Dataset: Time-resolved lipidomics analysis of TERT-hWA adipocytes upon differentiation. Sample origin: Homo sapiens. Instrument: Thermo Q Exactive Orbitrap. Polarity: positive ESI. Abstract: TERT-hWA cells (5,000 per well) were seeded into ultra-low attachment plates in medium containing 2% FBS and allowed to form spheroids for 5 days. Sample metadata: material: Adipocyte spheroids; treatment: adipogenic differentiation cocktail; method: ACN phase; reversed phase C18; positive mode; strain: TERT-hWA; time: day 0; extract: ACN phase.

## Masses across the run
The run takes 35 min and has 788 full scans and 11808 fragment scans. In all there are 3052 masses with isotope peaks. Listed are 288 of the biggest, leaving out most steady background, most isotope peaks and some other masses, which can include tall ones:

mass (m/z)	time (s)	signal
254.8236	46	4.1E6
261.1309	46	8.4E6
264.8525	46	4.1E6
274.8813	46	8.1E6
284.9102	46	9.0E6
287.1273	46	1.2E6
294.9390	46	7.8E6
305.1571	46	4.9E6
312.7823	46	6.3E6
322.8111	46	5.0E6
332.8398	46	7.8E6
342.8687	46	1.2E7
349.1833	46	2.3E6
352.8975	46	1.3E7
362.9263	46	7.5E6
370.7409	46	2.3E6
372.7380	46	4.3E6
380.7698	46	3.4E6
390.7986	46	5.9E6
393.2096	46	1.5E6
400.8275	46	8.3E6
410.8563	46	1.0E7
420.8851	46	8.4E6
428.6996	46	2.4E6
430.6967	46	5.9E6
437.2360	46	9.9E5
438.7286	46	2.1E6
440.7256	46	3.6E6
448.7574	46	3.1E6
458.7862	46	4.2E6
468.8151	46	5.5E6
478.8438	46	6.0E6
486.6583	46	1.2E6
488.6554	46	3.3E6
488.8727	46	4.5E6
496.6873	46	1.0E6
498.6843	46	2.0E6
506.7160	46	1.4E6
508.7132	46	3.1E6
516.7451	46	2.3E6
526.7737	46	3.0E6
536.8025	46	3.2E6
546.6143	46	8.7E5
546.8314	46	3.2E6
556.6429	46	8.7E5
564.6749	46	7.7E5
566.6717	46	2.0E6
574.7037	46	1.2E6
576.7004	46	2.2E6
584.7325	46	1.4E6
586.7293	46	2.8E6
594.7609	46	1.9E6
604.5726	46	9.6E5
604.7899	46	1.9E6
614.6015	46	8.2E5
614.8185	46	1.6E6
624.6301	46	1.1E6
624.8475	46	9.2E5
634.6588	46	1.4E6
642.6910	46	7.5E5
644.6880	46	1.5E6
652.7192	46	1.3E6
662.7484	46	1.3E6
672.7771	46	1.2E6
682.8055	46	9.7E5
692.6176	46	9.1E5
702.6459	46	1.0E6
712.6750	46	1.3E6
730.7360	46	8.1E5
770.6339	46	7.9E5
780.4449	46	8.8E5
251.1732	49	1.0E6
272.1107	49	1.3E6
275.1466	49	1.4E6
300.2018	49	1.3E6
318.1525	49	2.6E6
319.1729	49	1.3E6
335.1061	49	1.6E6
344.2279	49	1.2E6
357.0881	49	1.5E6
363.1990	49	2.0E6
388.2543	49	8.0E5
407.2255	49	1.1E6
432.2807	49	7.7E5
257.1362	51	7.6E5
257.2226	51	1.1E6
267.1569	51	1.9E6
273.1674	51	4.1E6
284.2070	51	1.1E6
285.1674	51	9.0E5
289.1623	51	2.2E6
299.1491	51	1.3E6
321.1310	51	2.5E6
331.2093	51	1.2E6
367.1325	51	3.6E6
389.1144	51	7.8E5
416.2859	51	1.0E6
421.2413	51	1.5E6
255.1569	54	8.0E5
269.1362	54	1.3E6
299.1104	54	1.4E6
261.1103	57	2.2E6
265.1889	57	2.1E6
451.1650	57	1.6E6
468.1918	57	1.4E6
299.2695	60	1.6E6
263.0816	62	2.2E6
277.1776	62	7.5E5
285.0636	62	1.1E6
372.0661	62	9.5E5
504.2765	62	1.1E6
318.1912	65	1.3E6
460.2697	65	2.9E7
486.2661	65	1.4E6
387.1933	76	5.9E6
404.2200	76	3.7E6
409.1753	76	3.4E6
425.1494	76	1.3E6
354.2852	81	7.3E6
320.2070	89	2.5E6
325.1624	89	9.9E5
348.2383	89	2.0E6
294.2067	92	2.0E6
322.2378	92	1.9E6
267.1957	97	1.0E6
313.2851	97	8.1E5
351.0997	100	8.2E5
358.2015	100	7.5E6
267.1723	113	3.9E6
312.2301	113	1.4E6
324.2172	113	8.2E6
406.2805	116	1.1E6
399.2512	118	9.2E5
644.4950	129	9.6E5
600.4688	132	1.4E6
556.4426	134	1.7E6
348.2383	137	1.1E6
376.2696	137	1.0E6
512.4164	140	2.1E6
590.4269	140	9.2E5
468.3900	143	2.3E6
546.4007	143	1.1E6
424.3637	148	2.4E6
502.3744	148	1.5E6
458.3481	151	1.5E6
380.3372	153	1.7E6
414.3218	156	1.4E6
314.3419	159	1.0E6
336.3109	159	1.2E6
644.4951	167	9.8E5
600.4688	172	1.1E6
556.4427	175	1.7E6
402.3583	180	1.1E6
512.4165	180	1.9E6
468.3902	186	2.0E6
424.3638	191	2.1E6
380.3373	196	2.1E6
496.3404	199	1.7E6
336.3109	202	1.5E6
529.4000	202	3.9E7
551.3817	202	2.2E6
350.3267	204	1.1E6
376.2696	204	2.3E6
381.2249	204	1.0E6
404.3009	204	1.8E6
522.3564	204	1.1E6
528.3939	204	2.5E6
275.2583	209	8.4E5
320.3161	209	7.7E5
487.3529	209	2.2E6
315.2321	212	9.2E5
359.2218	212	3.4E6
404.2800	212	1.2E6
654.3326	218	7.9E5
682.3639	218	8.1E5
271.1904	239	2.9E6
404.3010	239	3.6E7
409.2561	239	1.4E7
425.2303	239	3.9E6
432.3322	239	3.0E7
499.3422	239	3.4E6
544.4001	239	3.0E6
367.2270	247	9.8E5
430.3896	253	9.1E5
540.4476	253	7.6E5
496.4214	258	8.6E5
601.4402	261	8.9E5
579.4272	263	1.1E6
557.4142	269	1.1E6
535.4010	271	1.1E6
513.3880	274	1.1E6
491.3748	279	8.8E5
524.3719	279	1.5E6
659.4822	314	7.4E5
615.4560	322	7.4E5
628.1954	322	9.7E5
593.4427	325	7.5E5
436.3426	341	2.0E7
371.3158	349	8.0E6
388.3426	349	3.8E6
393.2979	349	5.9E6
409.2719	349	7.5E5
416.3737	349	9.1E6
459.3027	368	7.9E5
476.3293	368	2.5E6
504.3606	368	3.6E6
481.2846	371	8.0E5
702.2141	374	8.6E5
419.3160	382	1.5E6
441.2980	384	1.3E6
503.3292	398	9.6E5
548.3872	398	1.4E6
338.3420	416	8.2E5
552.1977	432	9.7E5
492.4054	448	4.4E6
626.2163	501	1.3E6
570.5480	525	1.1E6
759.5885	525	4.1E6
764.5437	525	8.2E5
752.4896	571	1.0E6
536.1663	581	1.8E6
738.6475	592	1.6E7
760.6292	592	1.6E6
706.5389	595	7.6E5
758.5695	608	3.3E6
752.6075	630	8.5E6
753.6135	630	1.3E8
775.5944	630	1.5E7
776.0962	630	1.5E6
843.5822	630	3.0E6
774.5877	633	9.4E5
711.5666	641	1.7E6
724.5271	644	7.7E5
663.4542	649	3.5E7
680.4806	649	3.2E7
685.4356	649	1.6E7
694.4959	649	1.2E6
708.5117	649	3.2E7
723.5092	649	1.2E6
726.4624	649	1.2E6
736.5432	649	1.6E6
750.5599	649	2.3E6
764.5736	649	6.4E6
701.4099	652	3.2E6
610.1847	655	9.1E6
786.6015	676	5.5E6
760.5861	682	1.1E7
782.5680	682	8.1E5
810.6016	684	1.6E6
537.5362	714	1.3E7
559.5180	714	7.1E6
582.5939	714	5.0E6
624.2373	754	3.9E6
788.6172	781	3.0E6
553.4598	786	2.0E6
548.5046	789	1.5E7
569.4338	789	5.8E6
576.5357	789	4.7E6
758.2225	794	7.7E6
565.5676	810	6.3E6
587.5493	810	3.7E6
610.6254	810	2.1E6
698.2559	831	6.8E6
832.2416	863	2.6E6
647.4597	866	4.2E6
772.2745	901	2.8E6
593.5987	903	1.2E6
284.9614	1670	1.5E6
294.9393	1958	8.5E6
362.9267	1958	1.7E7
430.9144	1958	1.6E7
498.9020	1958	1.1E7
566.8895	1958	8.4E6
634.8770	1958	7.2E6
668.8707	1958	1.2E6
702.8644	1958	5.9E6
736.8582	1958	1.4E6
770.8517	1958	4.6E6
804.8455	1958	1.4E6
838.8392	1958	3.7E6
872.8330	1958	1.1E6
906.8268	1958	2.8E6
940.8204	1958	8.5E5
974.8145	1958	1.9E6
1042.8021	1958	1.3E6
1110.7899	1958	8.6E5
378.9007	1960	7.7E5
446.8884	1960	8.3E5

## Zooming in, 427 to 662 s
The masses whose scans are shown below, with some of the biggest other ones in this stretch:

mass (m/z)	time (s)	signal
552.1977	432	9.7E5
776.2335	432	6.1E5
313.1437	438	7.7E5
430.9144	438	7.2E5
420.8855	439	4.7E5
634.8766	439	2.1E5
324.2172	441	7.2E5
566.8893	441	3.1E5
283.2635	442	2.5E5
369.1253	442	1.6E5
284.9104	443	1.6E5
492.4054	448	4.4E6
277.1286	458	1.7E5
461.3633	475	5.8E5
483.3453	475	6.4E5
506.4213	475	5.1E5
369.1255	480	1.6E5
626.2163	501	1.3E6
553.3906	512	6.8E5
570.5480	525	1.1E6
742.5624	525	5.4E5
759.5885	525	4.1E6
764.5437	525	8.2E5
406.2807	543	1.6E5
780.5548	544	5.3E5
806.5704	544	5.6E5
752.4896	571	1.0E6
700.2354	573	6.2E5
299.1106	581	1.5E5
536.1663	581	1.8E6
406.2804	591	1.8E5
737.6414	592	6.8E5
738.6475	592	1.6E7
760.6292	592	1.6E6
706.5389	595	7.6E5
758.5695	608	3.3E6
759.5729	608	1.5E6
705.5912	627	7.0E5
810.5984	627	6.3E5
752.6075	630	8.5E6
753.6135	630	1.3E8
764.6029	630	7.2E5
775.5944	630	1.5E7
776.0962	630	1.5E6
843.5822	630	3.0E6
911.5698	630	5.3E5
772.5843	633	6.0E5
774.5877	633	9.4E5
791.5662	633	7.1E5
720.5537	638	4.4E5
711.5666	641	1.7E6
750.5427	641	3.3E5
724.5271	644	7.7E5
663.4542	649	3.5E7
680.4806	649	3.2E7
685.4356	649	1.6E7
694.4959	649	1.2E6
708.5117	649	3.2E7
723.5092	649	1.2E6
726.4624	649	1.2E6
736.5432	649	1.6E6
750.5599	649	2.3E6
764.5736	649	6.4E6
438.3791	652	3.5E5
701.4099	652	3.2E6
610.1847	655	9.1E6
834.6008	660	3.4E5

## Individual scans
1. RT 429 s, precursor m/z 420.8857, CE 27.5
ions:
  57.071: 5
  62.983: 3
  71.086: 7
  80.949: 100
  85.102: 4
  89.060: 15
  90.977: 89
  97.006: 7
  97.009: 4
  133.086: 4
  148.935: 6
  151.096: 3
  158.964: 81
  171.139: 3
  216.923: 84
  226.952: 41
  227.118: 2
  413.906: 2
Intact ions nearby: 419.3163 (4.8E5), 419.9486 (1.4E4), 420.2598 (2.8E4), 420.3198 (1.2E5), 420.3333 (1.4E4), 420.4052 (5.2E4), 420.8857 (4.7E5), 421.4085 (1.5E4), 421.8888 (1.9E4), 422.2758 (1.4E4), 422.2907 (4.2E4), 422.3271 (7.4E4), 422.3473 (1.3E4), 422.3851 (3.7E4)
Reads as inorganic or metal-containing ion.

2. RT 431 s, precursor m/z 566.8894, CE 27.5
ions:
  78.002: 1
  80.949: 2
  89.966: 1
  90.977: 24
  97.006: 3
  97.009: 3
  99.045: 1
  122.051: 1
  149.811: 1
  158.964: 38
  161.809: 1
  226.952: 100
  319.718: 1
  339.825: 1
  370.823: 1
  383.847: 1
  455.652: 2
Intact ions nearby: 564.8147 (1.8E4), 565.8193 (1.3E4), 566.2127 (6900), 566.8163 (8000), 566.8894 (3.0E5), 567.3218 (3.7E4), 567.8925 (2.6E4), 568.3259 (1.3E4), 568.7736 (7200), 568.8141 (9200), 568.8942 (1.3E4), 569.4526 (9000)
Reads as salt cluster ion.

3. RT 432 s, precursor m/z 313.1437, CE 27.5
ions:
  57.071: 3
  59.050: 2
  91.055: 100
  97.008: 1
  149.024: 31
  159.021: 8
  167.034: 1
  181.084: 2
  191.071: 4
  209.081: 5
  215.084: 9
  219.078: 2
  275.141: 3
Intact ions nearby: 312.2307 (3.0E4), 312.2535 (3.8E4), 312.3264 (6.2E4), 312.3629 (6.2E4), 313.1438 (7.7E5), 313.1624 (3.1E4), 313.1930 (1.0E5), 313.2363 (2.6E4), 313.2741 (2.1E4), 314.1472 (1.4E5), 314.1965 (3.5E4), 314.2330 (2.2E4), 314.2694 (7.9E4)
Likely Benzyl butyl phthalate, CCCCOC(=O)c1ccccc1C(=O)OCc1ccccc1 or a close isomer (C19H20O4, [M+H]+). Class: Benzene and substituted derivatives.
Assigned peaks:
m/z 209.081 C11H13O4+
m/z 191.071 C11H11O3+
m/z 149.024 C8H5O3+
m/z 91.055 C7H7+

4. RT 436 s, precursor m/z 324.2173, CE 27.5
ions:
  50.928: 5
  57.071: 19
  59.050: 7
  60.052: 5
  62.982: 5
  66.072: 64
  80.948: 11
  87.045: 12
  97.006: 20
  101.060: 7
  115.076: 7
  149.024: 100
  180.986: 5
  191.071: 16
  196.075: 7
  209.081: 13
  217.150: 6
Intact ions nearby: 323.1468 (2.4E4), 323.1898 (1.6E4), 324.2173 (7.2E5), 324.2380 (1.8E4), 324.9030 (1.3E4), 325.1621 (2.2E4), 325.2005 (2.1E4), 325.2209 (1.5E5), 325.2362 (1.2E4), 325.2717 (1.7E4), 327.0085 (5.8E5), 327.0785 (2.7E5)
Ion formula probably C18H30NO4+.
Assigned peaks:
m/z 209.081 C11H13O4+
m/z 149.024 C8H5O3+
m/z 115.076 C6H11O2+
m/z 101.060 C5H9O2+
m/z 87.045 C4H7O2+
m/z 59.050 C3H7O+
m/z 57.071 C4H9+

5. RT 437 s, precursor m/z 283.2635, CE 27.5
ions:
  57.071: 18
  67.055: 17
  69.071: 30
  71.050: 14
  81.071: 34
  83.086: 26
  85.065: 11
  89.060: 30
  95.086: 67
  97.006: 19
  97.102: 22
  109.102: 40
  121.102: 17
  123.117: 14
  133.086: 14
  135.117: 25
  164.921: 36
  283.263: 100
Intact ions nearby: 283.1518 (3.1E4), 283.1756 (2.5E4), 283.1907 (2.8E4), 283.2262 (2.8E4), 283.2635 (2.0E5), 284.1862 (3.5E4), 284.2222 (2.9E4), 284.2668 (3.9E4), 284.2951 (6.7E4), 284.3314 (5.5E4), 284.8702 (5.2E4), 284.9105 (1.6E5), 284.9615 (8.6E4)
Ion C18H35O2+, likely [M+H]+ of C18H34O2; structure open.
Assigned peaks:
m/z 283.263 C18H35O2+ precursor
m/z 135.117 C10H15+
m/z 123.117 C9H15+
m/z 121.102 C9H13+
m/z 109.102 C8H13+
m/z 97.102 C7H13+
m/z 95.086 C7H11+
m/z 85.065 C5H9O+
m/z 83.086 C6H11+
m/z 81.071 C6H9+
m/z 71.050 C4H7O+
m/z 69.071 C5H9+
m/z 67.055 C5H7+
m/z 57.071 C4H9+

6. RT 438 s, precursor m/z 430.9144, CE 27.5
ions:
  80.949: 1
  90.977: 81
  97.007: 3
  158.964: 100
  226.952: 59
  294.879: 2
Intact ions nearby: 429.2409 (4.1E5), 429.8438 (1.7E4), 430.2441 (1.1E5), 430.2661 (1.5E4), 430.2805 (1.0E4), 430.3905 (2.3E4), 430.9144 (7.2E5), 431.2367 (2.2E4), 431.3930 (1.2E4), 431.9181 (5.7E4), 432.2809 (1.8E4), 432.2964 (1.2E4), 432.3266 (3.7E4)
Reads as salt cluster ion.

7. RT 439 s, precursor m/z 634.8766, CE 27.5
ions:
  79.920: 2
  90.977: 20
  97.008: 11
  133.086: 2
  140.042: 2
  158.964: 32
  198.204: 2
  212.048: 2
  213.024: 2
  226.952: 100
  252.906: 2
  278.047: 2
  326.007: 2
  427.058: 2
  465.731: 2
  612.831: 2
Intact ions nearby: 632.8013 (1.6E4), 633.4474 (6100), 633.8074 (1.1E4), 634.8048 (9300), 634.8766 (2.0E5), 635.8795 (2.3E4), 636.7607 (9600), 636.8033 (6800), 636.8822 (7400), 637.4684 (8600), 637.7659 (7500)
Reads as salt cluster ion.

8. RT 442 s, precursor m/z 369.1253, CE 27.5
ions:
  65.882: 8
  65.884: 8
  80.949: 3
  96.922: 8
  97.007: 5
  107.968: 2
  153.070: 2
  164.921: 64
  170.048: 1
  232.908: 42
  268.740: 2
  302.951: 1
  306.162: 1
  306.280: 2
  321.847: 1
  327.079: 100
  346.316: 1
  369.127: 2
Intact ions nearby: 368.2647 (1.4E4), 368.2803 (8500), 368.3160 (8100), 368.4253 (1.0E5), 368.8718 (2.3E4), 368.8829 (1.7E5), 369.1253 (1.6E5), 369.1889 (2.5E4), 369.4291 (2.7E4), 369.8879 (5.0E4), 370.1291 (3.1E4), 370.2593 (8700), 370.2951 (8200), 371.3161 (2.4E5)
Ion formula probably C21H22O4P+. The call may need more than this one scan. The spectrum may be mixed.

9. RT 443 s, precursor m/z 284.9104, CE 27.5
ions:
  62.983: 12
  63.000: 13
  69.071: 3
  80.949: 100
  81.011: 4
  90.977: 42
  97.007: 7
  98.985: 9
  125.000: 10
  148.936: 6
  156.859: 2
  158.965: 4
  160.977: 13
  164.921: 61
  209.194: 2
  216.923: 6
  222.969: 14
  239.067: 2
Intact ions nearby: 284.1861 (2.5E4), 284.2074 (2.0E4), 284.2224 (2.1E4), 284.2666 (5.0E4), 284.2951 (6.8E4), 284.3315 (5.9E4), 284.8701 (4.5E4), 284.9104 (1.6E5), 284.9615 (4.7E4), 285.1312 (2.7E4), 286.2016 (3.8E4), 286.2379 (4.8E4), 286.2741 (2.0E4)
Reads as inorganic or metal-containing ion. The spectrum may be mixed.

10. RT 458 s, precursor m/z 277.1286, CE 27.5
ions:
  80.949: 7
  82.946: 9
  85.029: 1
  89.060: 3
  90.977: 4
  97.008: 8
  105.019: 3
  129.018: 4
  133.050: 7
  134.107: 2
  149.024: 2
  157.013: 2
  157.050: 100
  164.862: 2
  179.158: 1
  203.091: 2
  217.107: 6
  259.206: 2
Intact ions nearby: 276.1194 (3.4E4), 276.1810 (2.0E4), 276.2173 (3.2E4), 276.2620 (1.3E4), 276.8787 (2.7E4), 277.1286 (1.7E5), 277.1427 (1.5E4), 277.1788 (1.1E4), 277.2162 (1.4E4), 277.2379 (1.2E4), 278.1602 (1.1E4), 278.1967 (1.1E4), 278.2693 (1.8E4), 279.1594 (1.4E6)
[M+H]+ of C12H20O7, probably Triethyl citrate, CCOC(=O)CC(O)(CC(=O)OCC)C(=O)OCC.
Possible structures for C12H20O7 [M+H]+ (probability):
Triethyl citrate, CCOC(=O)CC(O)(CC(=O)OCC)C(=O)OCC, p=87%
something else, p=13%
Assigned peaks:
m/z 217.107 C10H17O5+ loss of C2H4O2
m/z 157.050 C7H9O4+
m/z 133.050 C5H9O4+

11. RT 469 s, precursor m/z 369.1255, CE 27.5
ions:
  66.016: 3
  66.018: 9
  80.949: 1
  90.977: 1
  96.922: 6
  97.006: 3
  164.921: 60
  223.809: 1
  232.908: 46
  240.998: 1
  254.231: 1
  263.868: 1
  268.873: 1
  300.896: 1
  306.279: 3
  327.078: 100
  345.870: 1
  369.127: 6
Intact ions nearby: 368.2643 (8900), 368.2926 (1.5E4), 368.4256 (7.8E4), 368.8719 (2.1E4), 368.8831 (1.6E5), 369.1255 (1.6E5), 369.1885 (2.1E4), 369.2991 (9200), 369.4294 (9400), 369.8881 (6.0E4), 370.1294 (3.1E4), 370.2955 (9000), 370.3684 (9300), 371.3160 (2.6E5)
Ion formula probably C21H22O4P+. The call may need more than this one scan. Some main peaks are unassigned, so the spectrum may be mixed. The spectrum may be mixed.

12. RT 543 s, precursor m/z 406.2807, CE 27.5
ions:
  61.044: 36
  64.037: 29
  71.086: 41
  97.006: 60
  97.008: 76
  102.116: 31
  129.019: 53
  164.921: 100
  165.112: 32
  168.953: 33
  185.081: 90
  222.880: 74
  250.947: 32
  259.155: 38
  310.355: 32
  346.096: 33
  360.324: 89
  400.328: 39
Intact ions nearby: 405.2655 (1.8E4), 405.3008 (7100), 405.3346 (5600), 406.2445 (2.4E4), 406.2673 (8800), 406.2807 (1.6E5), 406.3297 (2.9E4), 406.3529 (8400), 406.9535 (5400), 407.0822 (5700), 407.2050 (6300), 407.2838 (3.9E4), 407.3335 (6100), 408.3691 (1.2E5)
Ion formula probably C20H40NO7+. The call may need more than this one scan. Some main peaks are unassigned, so the spectrum may be mixed.

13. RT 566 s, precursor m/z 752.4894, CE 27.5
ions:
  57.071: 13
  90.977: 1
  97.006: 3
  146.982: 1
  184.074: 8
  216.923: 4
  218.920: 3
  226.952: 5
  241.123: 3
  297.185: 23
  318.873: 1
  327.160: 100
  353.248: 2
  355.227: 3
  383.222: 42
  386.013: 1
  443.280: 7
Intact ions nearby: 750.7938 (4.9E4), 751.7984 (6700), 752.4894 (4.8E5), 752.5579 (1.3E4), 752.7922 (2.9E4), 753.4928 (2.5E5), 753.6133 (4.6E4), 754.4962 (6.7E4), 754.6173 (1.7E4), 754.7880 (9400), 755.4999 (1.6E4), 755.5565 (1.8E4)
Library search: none. Candidate ion formulas, none certain: C48H66NO6+ 0.66. If C48H66NO6+: fragment formulas: 443.280 C27H39O5+, 383.222 C24H31O4+, 327.160 C20H23O4+, 297.185 C20H25O2+, 57.071 C4H9+.

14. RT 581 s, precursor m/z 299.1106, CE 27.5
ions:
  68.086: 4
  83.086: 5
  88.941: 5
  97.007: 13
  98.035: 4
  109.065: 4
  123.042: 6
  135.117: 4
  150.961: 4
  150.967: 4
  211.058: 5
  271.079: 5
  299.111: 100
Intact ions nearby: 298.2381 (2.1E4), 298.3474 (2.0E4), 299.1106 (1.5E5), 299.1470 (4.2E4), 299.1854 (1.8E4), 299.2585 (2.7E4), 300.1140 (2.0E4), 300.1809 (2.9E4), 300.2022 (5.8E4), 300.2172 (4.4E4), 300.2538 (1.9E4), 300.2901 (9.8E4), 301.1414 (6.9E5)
Ion formula probably C12H20NaO7+. This scan alone may not settle the call.
Assigned peaks:
m/z 299.111 C12H20NaO7+ precursor
m/z 271.079 C10H16NaO7+ loss of C2H4
m/z 211.058 C8H12NaO5+ loss of C4H8O2
m/z 135.117 C10H15+
m/z 123.042 C5H8NaO2+
m/z 109.065 C7H9O+
m/z 83.086 C6H11+

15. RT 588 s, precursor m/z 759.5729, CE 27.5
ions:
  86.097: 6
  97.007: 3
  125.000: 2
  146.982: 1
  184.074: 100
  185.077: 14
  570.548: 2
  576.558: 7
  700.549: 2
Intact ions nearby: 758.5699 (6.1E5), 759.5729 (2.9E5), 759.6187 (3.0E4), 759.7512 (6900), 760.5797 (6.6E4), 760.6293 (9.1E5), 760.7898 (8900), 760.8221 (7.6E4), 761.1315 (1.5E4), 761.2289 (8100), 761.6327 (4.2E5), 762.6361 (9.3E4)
Probably PC 34:2, C42H80NO8P, as [M+H]+. What was isolated is the M+1 isotope of that ion.

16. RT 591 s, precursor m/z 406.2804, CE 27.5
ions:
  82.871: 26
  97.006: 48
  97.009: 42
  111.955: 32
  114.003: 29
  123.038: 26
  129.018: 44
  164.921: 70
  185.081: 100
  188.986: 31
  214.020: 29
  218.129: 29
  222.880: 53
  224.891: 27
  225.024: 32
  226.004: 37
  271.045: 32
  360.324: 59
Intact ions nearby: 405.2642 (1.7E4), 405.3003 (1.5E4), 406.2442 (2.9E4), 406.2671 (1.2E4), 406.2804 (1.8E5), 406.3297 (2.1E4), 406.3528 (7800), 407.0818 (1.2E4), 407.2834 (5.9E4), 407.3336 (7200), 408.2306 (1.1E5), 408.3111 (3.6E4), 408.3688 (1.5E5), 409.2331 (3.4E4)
Ion formula probably C20H40NO7+. The call may need more than this one scan. Some main peaks are unassigned, so the spectrum may be mixed.

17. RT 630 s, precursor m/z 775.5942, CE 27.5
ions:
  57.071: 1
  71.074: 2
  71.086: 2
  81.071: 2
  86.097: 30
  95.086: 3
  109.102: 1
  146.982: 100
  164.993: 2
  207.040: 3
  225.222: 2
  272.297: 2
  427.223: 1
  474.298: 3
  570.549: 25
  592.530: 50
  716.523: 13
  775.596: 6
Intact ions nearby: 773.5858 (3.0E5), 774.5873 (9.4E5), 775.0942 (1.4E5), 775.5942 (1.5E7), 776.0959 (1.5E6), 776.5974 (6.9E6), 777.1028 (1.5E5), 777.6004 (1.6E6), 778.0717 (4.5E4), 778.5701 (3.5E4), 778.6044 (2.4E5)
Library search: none. No confident formula. Losses from the precursor: C3H9N to 716.523. Low-mass fragments fit 86.097 C5H12N+. Often a marker: 86.097 (leucine or isoleucine immonium); isomers are possible.

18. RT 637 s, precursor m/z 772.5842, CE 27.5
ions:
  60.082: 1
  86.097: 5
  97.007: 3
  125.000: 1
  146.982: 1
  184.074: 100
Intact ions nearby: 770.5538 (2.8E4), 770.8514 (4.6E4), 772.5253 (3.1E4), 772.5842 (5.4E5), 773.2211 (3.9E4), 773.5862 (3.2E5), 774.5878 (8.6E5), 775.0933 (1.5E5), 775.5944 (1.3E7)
The ion is C43H83NO8P+. Class: Glycerophospholipids.
Assigned peaks:
m/z 184.074 C5H15NO4P+
m/z 86.097 C5H12N+

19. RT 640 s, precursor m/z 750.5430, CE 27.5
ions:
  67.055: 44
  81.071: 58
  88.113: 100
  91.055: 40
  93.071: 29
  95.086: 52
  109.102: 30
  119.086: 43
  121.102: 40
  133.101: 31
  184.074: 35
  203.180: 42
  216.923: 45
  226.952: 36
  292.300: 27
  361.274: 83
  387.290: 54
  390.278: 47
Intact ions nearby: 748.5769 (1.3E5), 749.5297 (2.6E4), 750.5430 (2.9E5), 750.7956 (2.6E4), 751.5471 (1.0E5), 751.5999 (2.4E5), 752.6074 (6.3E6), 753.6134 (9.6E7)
The ion is C43H77NO7P+. Class: Glycerophospholipids.
Assigned peaks:
m/z 390.278 C20H41NO4P+
m/z 387.290 C25H39O3+
m/z 361.274 C23H37O3+
m/z 292.300 C20H38N+
m/z 203.180 C15H23+
m/z 184.074 C5H15NO4P+
m/z 133.101 C10H13+
m/z 121.102 C9H13+
m/z 119.086 C9H11+
m/z 109.102 C8H13+
m/z 95.086 C7H11+
m/z 93.071 C7H9+
m/z 91.055 C7H7+
m/z 88.113 C5H14N+
m/z 81.071 C6H9+
m/z 67.055 C5H7+

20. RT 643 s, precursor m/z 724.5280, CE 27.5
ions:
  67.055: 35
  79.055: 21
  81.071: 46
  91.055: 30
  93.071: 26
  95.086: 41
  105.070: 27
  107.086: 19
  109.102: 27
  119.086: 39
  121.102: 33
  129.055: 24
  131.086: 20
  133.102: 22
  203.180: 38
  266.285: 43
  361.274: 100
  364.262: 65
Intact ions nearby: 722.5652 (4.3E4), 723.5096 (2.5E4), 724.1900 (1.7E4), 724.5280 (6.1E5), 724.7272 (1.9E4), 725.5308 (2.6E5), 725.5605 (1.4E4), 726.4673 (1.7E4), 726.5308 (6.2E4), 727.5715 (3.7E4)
The ion is C41H75NO7P+.
Assigned peaks:
m/z 364.262 C18H39NO4P+
m/z 361.274 C23H37O3+
m/z 266.285 C18H36N+
m/z 203.180 C15H23+
m/z 133.102 C10H13+
m/z 131.086 C10H11+
m/z 129.055 C6H9O3+
m/z 121.102 C9H13+
m/z 119.086 C9H11+
m/z 109.102 C8H13+
m/z 107.086 C8H11+
m/z 105.070 C8H9+
m/z 95.086 C7H11+
m/z 93.071 C7H9+
m/z 91.055 C7H7+
m/z 81.071 C6H9+
m/z 79.055 C6H7+
m/z 67.055 C5H7+

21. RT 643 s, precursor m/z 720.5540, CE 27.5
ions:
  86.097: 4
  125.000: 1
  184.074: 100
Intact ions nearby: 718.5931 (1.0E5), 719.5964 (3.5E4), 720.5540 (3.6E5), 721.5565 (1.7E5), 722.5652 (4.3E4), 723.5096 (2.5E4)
The ion is C39H79NO8P+. Class: Glycerophospholipids.
Assigned peaks:
m/z 184.074 C5H15NO4P+

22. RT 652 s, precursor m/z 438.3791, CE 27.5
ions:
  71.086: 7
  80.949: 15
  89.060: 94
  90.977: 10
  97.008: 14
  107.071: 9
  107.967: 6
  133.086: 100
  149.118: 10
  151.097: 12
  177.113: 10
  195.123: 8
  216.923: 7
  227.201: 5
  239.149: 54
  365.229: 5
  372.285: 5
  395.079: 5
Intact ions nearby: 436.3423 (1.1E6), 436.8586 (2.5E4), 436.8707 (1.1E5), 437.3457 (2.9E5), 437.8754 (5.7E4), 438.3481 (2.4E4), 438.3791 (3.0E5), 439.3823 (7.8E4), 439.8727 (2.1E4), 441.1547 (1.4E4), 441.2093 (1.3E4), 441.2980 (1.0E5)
Ion C23H52NO6+, likely [M+NH4]+ of C23H48O6; structure open.
Assigned peaks:
m/z 239.149 C10H23O6+
m/z 227.201 C14H27O2+
m/z 195.123 C8H19O5+
m/z 151.097 C6H15O4+
m/z 149.118 C7H17O3+
m/z 107.071 C4H11O3+
m/z 71.086 C5H11+

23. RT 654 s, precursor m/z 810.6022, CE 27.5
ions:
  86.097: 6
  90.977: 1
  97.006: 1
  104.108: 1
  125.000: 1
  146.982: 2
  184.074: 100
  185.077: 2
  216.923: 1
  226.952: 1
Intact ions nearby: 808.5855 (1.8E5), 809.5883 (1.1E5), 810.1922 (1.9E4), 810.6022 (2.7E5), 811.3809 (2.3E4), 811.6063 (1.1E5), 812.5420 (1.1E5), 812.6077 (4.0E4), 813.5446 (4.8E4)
[M+H]+ of PC 38:4, C46H84NO8P (rule-based lipid annotation).
Assigned peaks:
m/z 184.074 C5H15NO4P+
m/z 86.097 C5H12N+

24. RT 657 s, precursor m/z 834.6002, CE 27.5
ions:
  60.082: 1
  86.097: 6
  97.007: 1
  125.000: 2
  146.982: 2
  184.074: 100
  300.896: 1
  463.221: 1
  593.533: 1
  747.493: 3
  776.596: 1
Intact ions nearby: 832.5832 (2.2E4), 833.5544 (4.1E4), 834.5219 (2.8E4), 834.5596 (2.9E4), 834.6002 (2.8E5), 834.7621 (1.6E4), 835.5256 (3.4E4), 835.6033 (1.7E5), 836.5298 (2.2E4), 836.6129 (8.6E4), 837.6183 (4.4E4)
Lipid PC 40:6 (C48H84NO8P, [M+H]+); chains and positions are not fixed.
Assigned peaks:
m/z 184.074 C5H15NO4P+
m/z 86.097 C5H12N+

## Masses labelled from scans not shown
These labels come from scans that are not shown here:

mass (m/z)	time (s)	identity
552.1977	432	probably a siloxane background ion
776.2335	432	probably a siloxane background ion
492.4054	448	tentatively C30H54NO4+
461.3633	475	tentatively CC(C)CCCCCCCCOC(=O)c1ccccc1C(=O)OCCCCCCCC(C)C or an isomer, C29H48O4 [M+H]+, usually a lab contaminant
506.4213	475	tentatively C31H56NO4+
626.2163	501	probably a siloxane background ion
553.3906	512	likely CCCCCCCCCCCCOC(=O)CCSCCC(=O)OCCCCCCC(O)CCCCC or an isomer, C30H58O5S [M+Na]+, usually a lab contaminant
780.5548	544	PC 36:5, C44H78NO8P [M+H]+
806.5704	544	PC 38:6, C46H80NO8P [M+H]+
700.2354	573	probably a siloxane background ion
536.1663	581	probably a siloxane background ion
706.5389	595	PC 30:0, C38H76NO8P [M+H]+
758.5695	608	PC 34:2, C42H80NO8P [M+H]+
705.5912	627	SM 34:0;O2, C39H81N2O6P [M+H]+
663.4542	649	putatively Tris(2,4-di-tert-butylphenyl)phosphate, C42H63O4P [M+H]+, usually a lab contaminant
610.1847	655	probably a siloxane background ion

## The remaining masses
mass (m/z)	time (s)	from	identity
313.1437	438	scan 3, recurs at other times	likely Benzyl butyl phthalate or an isomer, C19H20O4 [M+H]+, usually a lab contaminant (perhaps background, or a peak's tail)
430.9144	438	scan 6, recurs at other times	probably a salt cluster ion (perhaps background, or a peak's tail)
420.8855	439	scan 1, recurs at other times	probably an inorganic or metal-containing ion (perhaps background, or a peak's tail)
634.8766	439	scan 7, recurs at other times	probably a salt cluster ion (perhaps background, or a peak's tail)
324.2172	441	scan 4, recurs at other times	tentatively C18H30NO4+ (perhaps background, or a peak's tail)
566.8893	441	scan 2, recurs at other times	probably a salt cluster ion (perhaps background, or a peak's tail)
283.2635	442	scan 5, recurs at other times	probably C18H34O2 [M+H]+ (perhaps background, or a peak's tail)
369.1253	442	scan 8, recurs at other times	tentatively C21H22O4P+ (the spectrum may be mixed) (perhaps background, or a peak's tail)
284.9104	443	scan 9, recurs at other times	probably an inorganic or metal-containing ion (perhaps background, or a peak's tail)
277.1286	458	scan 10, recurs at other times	likely Triethyl citrate, C12H20O7 [M+H]+, usually a lab contaminant (perhaps background, or a peak's tail)
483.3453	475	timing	probably [M+Na]+ of the molecule that gives 461.3633 (C29H48O4), usually a lab contaminant
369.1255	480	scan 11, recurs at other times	tentatively C21H22O4P+ (the spectrum may be mixed) (perhaps background, or a peak's tail)
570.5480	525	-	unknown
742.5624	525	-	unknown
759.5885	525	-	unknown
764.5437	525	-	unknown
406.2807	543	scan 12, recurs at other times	tentatively C20H40NO7+ (the spectrum may be mixed) (perhaps background, or a peak's tail)
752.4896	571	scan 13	unknown
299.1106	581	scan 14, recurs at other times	tentatively C12H20NaO7+ (perhaps background, or a peak's tail)
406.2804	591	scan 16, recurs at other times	tentatively C20H40NO7+ (the spectrum may be mixed) (perhaps background, or a peak's tail)
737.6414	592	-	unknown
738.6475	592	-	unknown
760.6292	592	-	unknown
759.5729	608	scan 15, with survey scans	probably an isotope peak of 758.5695
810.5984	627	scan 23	PC 38:4, C46H84NO8P [M+H]+
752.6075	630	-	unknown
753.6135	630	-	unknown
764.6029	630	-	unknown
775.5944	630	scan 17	unknown
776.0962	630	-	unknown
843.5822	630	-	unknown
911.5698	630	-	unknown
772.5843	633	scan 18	C43H83NO8P+
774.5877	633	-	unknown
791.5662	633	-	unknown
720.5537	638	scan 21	C39H79NO8P+
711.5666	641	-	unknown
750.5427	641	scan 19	C43H77NO7P+
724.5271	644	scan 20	C41H75NO7P+
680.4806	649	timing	probably [M+NH4]+ of the molecule that gives 663.4542 (putatively Tris(2,4-di-tert-butylphenyl)phosphate), usually a lab contaminant
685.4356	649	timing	probably [M+Na]+ of the molecule that gives 663.4542 (putatively Tris(2,4-di-tert-butylphenyl)phosphate), usually a lab contaminant
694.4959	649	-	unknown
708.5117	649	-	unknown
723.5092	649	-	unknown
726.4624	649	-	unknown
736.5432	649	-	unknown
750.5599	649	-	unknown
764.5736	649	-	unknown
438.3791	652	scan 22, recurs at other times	probably C23H48O6 [M+NH4]+ (perhaps background, or a peak's tail)
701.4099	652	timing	probably [M+K]+ of the molecule that gives 663.4542 (putatively Tris(2,4-di-tert-butylphenyl)phosphate), usually a lab contaminant
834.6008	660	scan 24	PC 40:6, C48H84NO8P [M+H]+

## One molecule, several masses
- At 475 s, 2 masses probably come from one molecule, tentatively CC(C)CCCCCCCCOC(=O)c1ccccc1C(=O)OCCCCCCCC(C)C or an isomer (C29H48O4), usually a lab contaminant: 461.3633 [M+H]+ and 483.3453 [M+Na]+.
- At 649 s, 4 masses probably come from one molecule, putatively Tris(2,4-di-tert-butylphenyl)phosphate (C42H63O4P), usually a lab contaminant: 663.4542 [M+H]+, 685.4356 [M+Na]+, 680.4806 [M+NH4]+ and 701.4099 [M+K]+.